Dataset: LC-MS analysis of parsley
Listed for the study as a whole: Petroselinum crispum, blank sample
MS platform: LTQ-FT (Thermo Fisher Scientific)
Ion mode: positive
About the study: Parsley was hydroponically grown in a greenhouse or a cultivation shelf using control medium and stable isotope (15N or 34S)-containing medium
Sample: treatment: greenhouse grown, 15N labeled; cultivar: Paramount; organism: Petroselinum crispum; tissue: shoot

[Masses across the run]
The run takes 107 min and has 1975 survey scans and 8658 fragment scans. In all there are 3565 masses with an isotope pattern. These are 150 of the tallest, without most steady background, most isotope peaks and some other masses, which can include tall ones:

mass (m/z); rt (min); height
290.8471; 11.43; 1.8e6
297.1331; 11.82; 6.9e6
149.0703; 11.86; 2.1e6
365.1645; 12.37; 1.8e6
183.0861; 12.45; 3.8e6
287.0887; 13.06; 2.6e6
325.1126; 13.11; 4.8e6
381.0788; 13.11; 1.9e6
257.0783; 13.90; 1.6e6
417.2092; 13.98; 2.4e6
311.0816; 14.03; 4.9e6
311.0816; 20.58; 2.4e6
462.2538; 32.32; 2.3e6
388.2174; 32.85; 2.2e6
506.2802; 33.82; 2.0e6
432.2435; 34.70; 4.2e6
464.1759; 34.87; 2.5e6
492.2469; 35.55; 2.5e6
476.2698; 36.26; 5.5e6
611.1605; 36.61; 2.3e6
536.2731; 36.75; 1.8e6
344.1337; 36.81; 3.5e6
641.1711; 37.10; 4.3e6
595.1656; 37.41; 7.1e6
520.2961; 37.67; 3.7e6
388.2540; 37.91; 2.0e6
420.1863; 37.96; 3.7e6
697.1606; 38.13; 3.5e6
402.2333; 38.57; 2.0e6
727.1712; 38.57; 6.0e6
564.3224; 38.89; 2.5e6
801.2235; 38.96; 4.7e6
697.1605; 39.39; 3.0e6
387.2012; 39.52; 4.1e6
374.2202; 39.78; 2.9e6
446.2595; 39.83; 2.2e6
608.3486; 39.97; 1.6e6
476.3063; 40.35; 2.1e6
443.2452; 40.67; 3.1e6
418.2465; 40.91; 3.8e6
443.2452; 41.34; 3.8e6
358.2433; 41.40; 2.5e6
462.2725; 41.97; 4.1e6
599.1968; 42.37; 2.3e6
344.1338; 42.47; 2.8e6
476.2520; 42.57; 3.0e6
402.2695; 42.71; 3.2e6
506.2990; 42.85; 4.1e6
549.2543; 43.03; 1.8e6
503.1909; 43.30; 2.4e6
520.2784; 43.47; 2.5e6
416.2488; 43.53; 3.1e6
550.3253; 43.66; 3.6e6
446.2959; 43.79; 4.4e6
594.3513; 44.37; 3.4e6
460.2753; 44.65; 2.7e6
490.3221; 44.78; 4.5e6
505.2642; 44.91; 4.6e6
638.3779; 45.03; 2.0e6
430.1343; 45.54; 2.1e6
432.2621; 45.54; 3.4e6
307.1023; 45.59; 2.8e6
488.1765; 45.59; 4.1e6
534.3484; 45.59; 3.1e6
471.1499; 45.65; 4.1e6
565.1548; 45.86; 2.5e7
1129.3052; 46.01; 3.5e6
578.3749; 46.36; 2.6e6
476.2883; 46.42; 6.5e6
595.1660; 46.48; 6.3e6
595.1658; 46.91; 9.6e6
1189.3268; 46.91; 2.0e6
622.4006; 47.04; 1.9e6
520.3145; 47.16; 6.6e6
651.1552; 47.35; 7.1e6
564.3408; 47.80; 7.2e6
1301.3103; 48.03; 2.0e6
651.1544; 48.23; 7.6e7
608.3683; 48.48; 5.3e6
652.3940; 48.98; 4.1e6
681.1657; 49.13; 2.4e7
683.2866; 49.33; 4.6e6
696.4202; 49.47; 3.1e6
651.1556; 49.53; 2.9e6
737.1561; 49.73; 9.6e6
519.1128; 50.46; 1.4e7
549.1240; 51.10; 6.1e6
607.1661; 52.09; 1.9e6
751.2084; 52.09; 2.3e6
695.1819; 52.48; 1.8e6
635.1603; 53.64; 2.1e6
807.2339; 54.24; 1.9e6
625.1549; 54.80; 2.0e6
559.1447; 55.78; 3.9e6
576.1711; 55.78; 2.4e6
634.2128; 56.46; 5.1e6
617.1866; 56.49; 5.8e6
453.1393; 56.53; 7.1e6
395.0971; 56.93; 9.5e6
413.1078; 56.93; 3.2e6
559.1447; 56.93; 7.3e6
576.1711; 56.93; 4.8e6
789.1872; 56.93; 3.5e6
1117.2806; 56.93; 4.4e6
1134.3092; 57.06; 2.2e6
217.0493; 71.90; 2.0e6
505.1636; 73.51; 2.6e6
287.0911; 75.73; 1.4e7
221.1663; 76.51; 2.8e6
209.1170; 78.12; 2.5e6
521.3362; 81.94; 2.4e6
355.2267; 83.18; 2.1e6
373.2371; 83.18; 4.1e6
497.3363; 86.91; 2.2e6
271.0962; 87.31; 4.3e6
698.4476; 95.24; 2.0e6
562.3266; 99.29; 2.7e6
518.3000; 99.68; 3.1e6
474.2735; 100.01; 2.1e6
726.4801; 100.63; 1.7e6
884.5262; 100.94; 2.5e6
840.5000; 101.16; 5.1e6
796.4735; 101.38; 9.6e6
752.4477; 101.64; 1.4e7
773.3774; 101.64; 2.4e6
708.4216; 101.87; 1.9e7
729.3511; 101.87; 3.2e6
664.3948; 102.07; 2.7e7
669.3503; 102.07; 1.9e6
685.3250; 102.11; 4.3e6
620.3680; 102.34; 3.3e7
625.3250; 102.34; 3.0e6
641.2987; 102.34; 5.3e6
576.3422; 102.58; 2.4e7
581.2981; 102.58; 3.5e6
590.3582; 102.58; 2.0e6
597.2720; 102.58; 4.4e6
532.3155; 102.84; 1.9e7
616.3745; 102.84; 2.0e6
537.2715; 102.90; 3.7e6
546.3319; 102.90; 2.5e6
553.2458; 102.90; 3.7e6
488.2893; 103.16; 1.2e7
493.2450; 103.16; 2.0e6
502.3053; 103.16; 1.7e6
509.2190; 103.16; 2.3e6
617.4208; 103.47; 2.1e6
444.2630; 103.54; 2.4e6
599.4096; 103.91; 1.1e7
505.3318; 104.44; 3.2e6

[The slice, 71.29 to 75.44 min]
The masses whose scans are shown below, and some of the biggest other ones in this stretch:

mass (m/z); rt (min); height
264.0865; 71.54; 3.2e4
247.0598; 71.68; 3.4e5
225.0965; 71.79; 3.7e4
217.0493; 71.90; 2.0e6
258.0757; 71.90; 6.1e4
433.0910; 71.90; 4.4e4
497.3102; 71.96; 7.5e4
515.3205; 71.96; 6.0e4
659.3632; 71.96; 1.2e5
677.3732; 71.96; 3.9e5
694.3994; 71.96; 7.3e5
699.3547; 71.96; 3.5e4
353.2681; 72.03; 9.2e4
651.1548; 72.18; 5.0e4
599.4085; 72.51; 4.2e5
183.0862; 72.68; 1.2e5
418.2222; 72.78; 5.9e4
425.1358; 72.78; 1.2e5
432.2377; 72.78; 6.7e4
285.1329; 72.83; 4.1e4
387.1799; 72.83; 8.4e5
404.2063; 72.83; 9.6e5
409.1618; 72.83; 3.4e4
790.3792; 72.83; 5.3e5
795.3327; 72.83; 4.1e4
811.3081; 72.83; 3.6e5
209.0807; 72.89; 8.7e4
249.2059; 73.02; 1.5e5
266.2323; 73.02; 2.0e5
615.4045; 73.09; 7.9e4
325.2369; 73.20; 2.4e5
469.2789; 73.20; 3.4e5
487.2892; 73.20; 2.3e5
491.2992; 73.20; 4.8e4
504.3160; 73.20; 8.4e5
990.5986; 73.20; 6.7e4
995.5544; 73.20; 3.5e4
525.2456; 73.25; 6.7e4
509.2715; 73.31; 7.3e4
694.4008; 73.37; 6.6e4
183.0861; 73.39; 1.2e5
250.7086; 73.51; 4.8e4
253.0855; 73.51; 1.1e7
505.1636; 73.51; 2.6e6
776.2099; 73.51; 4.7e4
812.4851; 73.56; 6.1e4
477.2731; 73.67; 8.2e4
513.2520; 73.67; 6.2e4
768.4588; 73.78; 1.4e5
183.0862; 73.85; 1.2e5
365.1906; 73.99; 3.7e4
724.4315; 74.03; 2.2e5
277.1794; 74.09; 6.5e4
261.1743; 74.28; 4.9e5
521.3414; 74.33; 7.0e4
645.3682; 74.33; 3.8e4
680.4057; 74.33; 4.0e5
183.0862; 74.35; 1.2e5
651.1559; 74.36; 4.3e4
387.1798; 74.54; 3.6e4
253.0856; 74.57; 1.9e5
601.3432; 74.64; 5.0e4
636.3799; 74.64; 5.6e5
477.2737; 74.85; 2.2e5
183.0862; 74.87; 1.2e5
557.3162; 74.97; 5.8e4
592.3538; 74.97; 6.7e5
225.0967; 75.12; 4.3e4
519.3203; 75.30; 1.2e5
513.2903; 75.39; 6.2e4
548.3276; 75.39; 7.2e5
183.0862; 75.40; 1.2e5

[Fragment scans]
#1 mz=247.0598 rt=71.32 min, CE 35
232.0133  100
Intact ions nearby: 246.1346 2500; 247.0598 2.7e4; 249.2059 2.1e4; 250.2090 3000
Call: The ion is C13H11O5+. This scan alone may not settle the call. Much of the strong signal is not assigned to this ion.

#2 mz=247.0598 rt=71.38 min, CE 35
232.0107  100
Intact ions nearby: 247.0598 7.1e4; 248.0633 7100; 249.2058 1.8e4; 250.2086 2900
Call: The ion is C13H11O5+. This scan alone may not settle the call. Much of the strong signal is not assigned to this ion.

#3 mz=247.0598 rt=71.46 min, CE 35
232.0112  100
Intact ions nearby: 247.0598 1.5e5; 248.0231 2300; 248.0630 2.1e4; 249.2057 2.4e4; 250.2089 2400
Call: The ion is C13H11O5+. This scan alone may not settle the call. Much of the strong signal is not assigned to this ion.

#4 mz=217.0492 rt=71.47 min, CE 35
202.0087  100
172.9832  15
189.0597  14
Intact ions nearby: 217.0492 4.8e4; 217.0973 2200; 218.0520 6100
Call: The ion is C12H9O4+. This scan alone may not settle the call. Much of the strong signal is not assigned to this ion.

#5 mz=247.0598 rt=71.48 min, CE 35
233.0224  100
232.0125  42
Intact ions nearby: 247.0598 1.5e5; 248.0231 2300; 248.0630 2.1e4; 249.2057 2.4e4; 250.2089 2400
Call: The ion is C13H11O5+. This scan alone may not settle the call. Much of the strong signal is not assigned to this ion.

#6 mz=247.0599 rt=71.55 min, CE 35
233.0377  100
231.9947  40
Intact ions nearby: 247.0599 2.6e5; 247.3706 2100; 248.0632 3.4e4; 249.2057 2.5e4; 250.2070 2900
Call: The ion is C13H11O5+. This scan alone may not settle the call. Much of the strong signal is not assigned to this ion.

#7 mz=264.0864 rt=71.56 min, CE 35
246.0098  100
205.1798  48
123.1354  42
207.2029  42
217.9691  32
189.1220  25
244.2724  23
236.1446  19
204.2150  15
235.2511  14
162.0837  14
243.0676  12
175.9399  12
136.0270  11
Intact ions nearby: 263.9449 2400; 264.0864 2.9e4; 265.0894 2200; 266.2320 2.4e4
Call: Best ion formula, uncertain: C13H14NO5+. Another ion of the same compound would help confirm this. Much of the strong signal is not assigned to this ion.

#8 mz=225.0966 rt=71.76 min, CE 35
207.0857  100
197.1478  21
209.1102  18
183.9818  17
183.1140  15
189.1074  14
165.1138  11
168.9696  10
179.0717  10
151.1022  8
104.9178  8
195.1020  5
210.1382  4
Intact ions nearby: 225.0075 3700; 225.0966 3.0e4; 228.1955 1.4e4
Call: Losses from the precursor: H2O to 207.0857. Tentative formulas, best first: C8H17O7+, score 0.31.

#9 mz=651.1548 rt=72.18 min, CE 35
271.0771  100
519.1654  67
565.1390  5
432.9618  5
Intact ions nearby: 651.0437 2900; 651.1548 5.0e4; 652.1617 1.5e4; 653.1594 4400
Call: Tentative formulas, best first: C23H32N4O16P+, score 0.10.

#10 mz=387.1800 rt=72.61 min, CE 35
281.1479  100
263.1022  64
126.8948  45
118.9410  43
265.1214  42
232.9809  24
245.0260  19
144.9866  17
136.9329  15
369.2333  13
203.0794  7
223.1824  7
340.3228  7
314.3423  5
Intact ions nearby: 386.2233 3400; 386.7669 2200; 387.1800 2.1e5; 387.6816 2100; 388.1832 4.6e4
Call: Best ion formula, uncertain: C22H27O6+. Much of the strong signal is not assigned to this ion.

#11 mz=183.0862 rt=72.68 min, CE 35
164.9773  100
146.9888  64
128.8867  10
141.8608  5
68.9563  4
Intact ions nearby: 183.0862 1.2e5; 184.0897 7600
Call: Best ion formula, uncertain: C6H15O6+. Much of the strong signal is not assigned to this ion.

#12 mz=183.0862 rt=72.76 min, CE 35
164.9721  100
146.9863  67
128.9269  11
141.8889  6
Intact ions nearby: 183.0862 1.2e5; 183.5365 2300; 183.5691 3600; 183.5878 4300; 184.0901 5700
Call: Best ion formula, uncertain: C6H15O6+. Much of the strong signal is not assigned to this ion.

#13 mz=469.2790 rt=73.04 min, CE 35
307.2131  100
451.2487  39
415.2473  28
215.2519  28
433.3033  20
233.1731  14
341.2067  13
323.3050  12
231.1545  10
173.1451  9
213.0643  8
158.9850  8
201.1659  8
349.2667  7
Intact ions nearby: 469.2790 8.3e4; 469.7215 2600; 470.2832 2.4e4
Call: Losses from the precursor: HCl to 433.3033, 3 H2O to 415.2473.

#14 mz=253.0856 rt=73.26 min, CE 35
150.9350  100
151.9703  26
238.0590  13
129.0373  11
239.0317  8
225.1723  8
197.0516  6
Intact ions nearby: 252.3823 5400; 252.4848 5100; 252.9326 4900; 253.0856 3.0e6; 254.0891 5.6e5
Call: Best ion formula, uncertain: C16H13O3+. This scan alone may not settle the call.

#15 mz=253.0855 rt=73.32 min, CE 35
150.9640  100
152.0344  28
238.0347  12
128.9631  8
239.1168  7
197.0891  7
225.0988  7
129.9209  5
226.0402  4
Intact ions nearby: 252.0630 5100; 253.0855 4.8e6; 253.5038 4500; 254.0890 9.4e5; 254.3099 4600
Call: Best ion formula, uncertain: C16H13O3+. This scan alone may not settle the call.

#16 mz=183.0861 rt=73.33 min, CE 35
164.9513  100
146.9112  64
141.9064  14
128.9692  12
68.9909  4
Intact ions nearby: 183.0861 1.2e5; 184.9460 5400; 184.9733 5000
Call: Best ion formula, uncertain: C6H15O6+. Much of the strong signal is not assigned to this ion.

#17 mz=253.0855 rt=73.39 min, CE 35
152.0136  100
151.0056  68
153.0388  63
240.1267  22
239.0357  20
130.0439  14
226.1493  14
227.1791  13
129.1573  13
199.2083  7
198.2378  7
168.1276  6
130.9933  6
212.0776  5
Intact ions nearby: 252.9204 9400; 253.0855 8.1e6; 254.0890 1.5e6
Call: Best ion formula, uncertain: C16H13O3+. This scan alone may not settle the call. Much of the strong signal is not assigned to this ion.

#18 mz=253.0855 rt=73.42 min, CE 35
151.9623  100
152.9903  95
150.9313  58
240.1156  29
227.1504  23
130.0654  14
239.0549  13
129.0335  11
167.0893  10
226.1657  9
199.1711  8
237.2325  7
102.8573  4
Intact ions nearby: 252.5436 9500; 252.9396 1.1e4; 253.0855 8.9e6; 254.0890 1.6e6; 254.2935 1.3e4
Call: Best ion formula, uncertain: C16H13O3+. This scan alone may not settle the call. Much of the strong signal is not assigned to this ion.

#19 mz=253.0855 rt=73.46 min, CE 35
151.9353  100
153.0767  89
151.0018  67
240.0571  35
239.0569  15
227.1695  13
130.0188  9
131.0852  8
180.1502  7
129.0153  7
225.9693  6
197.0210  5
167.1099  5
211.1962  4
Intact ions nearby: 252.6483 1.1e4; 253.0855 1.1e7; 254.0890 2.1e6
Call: Best ion formula, uncertain: C16H13O3+. This scan alone may not settle the call. Much of the strong signal is not assigned to this ion.

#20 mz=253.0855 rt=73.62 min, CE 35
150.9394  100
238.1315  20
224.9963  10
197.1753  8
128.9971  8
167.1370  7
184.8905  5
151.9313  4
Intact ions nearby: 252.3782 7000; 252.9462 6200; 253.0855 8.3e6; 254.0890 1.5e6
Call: Best ion formula, uncertain: C16H13O3+. This scan alone may not settle the call. Much of the strong signal is not assigned to this ion.

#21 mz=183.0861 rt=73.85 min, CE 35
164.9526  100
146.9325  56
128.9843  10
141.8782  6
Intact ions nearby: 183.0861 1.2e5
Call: Best ion formula, uncertain: C6H15O6+. Much of the strong signal is not assigned to this ion.

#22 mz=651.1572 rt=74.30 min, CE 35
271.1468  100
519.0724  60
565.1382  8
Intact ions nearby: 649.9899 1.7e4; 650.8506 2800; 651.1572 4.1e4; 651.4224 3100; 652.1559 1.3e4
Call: The ion is C29H31O17+. This scan alone may not settle the call.

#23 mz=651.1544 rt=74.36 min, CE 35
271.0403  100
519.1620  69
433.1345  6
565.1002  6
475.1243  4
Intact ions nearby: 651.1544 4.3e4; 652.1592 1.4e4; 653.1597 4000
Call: The ion is C29H31O17+. This scan alone may not settle the call.

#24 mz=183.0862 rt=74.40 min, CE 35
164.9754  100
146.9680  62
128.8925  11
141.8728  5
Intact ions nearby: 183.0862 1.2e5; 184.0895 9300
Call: Best ion formula, uncertain: C6H15O6+. Much of the strong signal is not assigned to this ion.

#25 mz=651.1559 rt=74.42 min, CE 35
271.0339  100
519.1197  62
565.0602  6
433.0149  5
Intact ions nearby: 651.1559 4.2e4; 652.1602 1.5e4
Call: The ion is C29H31O17+. This scan alone may not settle the call. Much of the strong signal is not assigned to this ion.

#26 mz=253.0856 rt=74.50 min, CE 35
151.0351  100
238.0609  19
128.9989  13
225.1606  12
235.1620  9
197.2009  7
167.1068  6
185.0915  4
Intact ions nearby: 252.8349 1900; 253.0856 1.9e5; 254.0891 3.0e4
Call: Best ion formula, uncertain: C16H13O3+. Much of the strong signal is not assigned to this ion.

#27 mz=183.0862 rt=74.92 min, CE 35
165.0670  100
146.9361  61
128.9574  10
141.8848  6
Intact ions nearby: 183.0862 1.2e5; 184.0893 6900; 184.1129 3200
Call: Best ion formula, uncertain: C6H15O6+. Much of the strong signal is not assigned to this ion.

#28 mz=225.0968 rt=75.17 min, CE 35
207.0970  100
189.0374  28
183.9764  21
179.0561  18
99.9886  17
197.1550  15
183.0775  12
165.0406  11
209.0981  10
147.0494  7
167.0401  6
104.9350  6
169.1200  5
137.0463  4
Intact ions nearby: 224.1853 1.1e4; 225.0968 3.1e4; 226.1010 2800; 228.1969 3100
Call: Losses from the precursor: C2H6O to 179.0561.

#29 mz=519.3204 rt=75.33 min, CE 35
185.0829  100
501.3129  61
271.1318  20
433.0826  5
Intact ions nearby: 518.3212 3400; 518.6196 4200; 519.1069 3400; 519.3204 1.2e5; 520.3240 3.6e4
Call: Tentative formulas, best first: C32H43N2O4+, score 0.56; C24H47N4O6S+, score 0.44. If right, neutral C32H42N2O4, [M+H]+. Under C32H43N2O4+: fragment formulas: 501.3129 C32H41N2O3+, 271.1318 C17H19O3+.

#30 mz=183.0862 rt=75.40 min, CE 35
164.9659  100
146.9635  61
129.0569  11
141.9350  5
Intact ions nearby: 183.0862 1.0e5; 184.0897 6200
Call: Best ion formula, uncertain: C6H15O6+. Much of the strong signal is not assigned to this ion.

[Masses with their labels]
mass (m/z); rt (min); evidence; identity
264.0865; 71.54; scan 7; tentatively C13H14NO5+ (the spectrum may be mixed)
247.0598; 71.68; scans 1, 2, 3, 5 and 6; probably C13H11O5+ (the spectrum may be mixed)
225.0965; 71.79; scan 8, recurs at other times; not assigned (perhaps background, or a peak's tail)
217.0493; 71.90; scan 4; probably C12H9O4+ (the spectrum may be mixed)
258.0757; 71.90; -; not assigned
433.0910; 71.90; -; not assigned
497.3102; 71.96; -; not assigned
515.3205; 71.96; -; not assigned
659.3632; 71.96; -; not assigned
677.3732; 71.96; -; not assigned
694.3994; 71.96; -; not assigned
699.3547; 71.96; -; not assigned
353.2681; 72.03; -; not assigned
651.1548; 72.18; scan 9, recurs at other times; not assigned (perhaps background, or a peak's tail)
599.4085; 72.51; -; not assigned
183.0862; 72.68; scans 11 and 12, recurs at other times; tentatively C6H15O6+ (the spectrum may be mixed) (perhaps background, or a peak's tail)
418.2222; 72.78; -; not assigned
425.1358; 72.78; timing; probably [M+K]+ of the molecule that gives 387.1799 (tentatively C22H26O6)
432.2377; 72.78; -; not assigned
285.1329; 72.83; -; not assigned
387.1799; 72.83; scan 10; tentatively C22H27O6+ (the spectrum may be mixed), which with 409.1618, 404.2063, 425.1358, 795.3327, 790.3792 and 811.3081 fits [M+H]+ of C22H26O6
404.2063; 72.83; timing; probably [M+NH4]+ of the molecule that gives 387.1799 (tentatively C22H26O6)
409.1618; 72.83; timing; probably [M+Na]+ of the molecule that gives 387.1799 (tentatively C22H26O6)
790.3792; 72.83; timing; probably [2M+NH4]+ of the molecule that gives 387.1799 (tentatively C22H26O6)
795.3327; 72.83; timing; probably [2M+Na]+ of the molecule that gives 387.1799 (tentatively C22H26O6)
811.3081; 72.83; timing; probably [2M+K]+ of the molecule that gives 387.1799 (tentatively C22H26O6)
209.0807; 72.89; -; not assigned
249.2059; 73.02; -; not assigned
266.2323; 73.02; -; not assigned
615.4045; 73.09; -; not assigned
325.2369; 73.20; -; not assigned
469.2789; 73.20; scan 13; not assigned
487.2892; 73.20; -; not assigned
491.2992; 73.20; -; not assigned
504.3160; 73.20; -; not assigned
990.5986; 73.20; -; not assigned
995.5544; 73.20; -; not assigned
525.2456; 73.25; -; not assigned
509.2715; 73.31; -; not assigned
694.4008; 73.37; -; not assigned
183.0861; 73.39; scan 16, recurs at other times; tentatively C6H15O6+ (the spectrum may be mixed) (perhaps background, or a peak's tail)
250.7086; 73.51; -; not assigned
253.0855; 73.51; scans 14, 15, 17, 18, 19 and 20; tentatively C16H13O3+
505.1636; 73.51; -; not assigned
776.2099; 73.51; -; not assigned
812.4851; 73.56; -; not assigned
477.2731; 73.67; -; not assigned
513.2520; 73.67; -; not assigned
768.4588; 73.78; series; probably an ethoxylated polymer, in a series 44.026 Da apart in neutral mass
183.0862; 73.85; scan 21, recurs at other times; tentatively C6H15O6+ (the spectrum may be mixed) (perhaps background, or a peak's tail)
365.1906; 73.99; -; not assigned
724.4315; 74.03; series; probably an ethoxylated polymer, in a series 44.026 Da apart in neutral mass
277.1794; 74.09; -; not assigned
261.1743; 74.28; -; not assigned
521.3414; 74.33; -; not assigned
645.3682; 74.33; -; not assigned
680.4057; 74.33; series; probably an ethoxylated polymer, in a series 44.026 Da apart in neutral mass
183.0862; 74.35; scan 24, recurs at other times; tentatively C6H15O6+ (the spectrum may be mixed) (perhaps background, or a peak's tail)
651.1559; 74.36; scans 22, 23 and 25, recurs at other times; probably C29H31O17+ (perhaps background, or a peak's tail)
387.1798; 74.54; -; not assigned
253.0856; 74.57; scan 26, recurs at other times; tentatively C16H13O3+ (the spectrum may be mixed) (perhaps background, or a peak's tail)
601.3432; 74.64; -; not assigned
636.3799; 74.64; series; probably an ethoxylated polymer, in a series 44.026 Da apart in neutral mass
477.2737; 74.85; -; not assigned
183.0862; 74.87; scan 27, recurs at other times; tentatively C6H15O6+ (the spectrum may be mixed) (perhaps background, or a peak's tail)
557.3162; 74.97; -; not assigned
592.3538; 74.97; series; probably an ethoxylated polymer, in a series 44.026 Da apart in neutral mass
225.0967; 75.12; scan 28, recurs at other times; not assigned (perhaps background, or a peak's tail)
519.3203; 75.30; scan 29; not assigned
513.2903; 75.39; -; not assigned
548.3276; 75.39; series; probably an ethoxylated polymer, in a series 44.026 Da apart in neutral mass
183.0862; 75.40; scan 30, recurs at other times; tentatively C6H15O6+ (the spectrum may be mixed) (perhaps background, or a peak's tail)

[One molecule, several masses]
- At 72.83 min, 7 masses probably come from one molecule, C22H26O6: 387.1799 [M+H]+, 409.1618 [M+Na]+, 404.2063 [M+NH4]+, 425.1358 [M+K]+, 795.3327 [2M+Na]+, 790.3792 [2M+NH4]+ and 811.3081 [2M+K]+.